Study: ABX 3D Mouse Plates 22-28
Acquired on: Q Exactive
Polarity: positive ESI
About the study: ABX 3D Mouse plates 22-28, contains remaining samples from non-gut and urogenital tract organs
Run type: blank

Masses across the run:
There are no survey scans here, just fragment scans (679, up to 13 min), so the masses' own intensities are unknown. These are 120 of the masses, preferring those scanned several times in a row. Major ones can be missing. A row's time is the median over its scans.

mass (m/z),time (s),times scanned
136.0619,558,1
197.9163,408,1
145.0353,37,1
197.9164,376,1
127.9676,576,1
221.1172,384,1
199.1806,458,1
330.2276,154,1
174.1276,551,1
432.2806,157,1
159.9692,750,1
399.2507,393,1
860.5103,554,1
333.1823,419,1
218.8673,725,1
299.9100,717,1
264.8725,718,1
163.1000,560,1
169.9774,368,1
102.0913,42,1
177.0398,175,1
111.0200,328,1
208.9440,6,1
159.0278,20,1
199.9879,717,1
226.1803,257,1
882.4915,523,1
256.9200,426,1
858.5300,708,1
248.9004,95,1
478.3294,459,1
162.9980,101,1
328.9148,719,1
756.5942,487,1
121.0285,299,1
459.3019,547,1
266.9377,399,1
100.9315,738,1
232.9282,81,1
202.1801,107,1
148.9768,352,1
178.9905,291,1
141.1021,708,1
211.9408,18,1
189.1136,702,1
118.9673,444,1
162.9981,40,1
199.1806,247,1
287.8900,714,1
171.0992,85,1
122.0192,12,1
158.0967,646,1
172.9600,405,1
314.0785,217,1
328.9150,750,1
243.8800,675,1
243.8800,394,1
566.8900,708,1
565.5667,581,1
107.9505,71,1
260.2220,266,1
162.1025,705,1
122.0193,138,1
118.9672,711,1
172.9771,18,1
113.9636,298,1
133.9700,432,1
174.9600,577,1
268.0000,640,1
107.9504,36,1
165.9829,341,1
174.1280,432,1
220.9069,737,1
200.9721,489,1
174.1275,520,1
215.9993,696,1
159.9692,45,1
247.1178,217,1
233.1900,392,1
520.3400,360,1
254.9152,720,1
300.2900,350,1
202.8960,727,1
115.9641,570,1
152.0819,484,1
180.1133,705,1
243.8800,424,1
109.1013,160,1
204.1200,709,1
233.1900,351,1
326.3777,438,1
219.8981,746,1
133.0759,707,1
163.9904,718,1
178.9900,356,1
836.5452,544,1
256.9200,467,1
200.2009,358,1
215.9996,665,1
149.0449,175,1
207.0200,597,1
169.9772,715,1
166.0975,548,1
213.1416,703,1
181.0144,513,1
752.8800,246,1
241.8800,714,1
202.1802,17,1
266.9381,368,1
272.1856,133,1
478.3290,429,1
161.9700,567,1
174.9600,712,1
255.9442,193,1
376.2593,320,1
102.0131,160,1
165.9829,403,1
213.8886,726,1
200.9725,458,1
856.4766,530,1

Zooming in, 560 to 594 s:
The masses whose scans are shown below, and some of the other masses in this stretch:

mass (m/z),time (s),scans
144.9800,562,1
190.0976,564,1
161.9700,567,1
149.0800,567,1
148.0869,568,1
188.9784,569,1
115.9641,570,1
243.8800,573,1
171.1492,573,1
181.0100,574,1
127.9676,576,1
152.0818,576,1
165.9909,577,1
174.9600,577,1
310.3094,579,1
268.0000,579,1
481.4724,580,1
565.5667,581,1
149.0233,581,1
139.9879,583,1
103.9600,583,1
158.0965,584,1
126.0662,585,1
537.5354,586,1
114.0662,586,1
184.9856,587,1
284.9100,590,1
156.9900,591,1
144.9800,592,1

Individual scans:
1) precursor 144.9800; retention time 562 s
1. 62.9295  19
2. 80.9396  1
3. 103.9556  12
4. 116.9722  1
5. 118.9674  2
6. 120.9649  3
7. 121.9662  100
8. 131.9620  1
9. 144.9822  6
Likely inorganic or metal-containing ion. This scan alone may not settle the call.

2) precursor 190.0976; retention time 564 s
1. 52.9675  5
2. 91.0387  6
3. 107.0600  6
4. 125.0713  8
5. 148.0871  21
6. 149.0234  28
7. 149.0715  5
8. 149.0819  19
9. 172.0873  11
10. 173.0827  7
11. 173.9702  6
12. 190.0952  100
Losses from the precursor: H2O to 172.0873, C2H2O to 148.0871. Formula: undetermined. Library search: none.

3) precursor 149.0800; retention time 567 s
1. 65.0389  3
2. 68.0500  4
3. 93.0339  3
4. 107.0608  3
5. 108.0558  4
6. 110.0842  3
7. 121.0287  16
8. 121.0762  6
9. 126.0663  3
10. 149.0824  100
Formula: undetermined. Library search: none.

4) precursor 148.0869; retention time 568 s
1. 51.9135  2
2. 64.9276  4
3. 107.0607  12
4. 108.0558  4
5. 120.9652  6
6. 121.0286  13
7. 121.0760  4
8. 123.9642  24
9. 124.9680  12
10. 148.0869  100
Ion formula probably C8H10N3+.

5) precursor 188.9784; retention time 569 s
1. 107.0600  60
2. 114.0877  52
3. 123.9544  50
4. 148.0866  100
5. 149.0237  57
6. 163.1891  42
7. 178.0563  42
Likely inorganic or metal-containing ion. This scan alone may not settle the call.

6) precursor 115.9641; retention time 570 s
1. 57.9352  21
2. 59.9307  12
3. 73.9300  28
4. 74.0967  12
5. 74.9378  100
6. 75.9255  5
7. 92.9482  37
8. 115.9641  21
Likely inorganic or metal-containing ion.

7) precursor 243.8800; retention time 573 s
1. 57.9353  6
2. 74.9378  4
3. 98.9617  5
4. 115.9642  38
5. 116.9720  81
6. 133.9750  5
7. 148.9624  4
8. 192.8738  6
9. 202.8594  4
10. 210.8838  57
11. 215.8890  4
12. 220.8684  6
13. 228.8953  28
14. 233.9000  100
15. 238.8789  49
Likely inorganic or metal-containing ion.

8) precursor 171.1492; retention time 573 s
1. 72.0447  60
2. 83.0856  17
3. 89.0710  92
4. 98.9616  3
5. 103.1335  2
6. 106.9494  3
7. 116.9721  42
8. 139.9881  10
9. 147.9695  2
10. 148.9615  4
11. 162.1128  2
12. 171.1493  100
[M+H]+ of C9H18N2O; best candidate, uncertain: 3-Cyclohexyl-1,1-dimethylurea, CN(C)C(=O)NC1CCCCC1.
Possible structures for C9H18N2O [M+H]+ (probability):
- 3-Cyclohexyl-1,1-dimethylurea, CN(C)C(=O)NC1CCCCC1: 0.57
- none of these: 0.43
Peak assignments:
- 72.0447 = C3H6NO+
- 83.0856 = C6H11+
- 89.0710 = C3H9N2O+
- 171.1493 = precursor

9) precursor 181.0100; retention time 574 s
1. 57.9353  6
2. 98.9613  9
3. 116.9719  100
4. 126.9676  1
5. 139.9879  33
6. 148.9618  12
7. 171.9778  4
Likely inorganic or metal-containing ion.

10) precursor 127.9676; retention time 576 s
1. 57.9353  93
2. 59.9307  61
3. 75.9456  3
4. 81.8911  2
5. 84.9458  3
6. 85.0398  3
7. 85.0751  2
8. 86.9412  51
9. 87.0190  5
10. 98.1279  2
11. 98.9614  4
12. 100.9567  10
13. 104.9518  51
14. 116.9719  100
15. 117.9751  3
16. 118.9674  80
Likely inorganic or metal-containing ion.

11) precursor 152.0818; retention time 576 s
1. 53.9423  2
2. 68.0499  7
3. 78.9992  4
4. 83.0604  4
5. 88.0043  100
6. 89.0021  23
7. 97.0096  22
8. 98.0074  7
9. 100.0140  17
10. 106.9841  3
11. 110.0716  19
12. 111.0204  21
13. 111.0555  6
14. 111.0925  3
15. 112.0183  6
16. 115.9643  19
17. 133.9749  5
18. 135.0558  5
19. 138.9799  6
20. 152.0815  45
Ion formula probably C7H10N3O+.

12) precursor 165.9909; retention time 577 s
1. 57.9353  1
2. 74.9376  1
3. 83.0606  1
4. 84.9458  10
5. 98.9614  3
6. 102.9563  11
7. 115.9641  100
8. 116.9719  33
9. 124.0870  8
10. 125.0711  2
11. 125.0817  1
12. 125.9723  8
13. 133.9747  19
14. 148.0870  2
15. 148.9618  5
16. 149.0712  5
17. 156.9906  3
Likely inorganic or metal-containing ion.

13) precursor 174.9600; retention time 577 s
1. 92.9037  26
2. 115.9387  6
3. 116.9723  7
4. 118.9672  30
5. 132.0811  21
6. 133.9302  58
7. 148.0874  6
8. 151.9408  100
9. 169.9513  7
Likely inorganic or metal-containing ion.

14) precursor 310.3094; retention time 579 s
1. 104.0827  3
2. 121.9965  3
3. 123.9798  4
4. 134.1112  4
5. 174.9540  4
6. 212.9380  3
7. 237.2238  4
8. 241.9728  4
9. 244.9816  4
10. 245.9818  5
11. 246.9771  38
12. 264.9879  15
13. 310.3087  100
The ion is C20H40NO+. May be an in-source fragment.

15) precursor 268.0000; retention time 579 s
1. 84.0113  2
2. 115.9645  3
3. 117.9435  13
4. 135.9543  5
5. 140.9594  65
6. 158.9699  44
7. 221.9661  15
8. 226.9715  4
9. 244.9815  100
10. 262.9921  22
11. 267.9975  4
Likely inorganic or metal-containing ion.

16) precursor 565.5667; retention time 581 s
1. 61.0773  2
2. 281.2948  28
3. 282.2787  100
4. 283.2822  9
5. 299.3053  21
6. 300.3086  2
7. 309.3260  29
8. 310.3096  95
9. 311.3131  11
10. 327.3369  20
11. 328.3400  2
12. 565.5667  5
[M+H]+ of C36H72N2O2; probably N-[2-(hexadecanoylamino)ethyl]octadecanamide, CCCCCCCCCCCCCCCCCC(=O)NCCNC(=O)CCCCCCCCCCCCCCC or a near isomer. Likely class: Fatty Acyls.
Peak assignments:
- 281.2948 = C18H37N2+
- 282.2787 = C18H36NO+
- 299.3053 = C18H39N2O+
- 309.3260 = C20H41N2+
- 310.3096 = C20H40NO+
- 327.3369 = C20H43N2O+
- 565.5667 = precursor

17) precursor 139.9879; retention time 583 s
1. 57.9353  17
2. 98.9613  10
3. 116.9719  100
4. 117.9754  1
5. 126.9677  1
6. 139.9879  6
Likely inorganic or metal-containing ion.

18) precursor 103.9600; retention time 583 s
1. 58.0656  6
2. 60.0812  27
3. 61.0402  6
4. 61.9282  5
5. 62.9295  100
Likely inorganic or metal-containing ion. This scan alone may not settle the call.

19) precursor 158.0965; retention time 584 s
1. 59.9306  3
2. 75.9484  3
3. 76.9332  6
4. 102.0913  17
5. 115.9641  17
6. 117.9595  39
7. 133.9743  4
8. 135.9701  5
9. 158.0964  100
Likely inorganic or metal-containing ion.

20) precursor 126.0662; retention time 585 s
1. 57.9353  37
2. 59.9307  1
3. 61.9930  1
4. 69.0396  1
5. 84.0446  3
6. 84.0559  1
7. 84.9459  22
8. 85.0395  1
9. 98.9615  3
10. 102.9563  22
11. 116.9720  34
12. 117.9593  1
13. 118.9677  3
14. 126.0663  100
Ion formula probably C5H8N3O+. Some main peaks are unassigned, so the spectrum may be mixed.

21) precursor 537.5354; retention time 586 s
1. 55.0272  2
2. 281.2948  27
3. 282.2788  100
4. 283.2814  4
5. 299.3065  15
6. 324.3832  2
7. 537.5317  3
Tentatively N-[2-(hexadecanoylamino)ethyl]hexadecanamide, CCCCCCCCCCCCCCCC(=O)NCCNC(=O)CCCCCCCCCCCCCCC or a related isomer (C34H68N2O2, [M+H]+). Likely class: Fatty Acyls.
Peak assignments:
- 281.2948 = C18H37N2+
- 282.2788 = C18H36NO+
- 299.3065 = C18H39N2O+
- 537.5317 = precursor

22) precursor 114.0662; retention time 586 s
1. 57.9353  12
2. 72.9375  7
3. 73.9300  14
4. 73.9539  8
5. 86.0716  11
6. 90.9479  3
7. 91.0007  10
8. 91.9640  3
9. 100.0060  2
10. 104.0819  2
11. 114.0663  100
Ion formula probably C4H8N3O+.

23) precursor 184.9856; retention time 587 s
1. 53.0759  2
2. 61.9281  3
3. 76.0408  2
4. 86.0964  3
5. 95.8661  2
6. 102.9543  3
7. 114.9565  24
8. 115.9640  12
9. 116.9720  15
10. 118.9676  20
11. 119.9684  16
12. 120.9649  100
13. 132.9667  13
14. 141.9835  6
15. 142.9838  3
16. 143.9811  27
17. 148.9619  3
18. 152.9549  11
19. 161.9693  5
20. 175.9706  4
Likely inorganic or metal-containing ion.

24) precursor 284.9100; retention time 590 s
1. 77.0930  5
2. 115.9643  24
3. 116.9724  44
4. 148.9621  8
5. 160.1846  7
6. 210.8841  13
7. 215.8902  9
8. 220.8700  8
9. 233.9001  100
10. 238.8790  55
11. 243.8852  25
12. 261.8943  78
Likely inorganic or metal-containing ion.

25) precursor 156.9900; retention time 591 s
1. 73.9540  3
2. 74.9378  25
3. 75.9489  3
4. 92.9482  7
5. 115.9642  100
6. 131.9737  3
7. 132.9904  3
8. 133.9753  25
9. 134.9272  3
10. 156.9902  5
Likely inorganic or metal-containing ion.

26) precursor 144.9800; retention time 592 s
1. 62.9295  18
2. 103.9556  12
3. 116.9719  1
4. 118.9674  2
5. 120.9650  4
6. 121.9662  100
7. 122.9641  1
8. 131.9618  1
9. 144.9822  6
Likely inorganic or metal-containing ion.

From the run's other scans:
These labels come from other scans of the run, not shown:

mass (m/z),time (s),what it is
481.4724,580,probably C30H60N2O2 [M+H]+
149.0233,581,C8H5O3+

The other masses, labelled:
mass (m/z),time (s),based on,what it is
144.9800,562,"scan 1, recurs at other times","probably an inorganic or metal-containing ion (perhaps background, or a peak's tail)"
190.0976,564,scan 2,unknown
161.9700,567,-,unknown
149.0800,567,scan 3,unknown
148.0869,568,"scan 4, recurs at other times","tentatively C8H10N3+ (perhaps background, or a peak's tail)"
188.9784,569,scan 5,probably an inorganic or metal-containing ion
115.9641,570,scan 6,probably an inorganic or metal-containing ion
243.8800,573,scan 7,probably an inorganic or metal-containing ion
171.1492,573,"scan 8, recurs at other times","tentatively 3-Cyclohexyl-1,1-dimethylurea, C9H18N2O [M+H]+ (perhaps background, or a peak's tail)"
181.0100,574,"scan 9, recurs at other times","probably an inorganic or metal-containing ion (perhaps background, or a peak's tail)"
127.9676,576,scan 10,probably an inorganic or metal-containing ion
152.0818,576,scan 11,tentatively C7H10N3O+
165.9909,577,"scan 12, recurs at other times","probably an inorganic or metal-containing ion (perhaps background, or a peak's tail)"
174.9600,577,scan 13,probably an inorganic or metal-containing ion
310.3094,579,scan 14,probably C20H40NO+
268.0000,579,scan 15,probably an inorganic or metal-containing ion
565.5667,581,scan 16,"likely N-[2-(hexadecanoylamino)ethyl]octadecanamide or an isomer, C36H72N2O2 [M+H]+, usually a lab contaminant"
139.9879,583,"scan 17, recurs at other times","probably an inorganic or metal-containing ion (perhaps background, or a peak's tail)"
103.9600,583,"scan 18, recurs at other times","probably an inorganic or metal-containing ion (perhaps background, or a peak's tail)"
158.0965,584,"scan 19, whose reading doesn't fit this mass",unknown
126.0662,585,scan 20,tentatively C5H8N3O+ (the spectrum may be mixed)
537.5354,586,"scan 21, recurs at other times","tentatively N-[2-(hexadecanoylamino)ethyl]hexadecanamide or an isomer, C34H68N2O2 [M+H]+, usually a lab contaminant (perhaps background, or a peak's tail)"
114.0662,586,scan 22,tentatively C4H8N3O+
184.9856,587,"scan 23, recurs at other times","probably an inorganic or metal-containing ion (perhaps background, or a peak's tail)"
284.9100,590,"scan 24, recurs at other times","probably an inorganic or metal-containing ion (perhaps background, or a peak's tail)"
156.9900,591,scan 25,probably an inorganic or metal-containing ion
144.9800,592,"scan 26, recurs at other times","probably an inorganic or metal-containing ion (perhaps background, or a peak's tail)"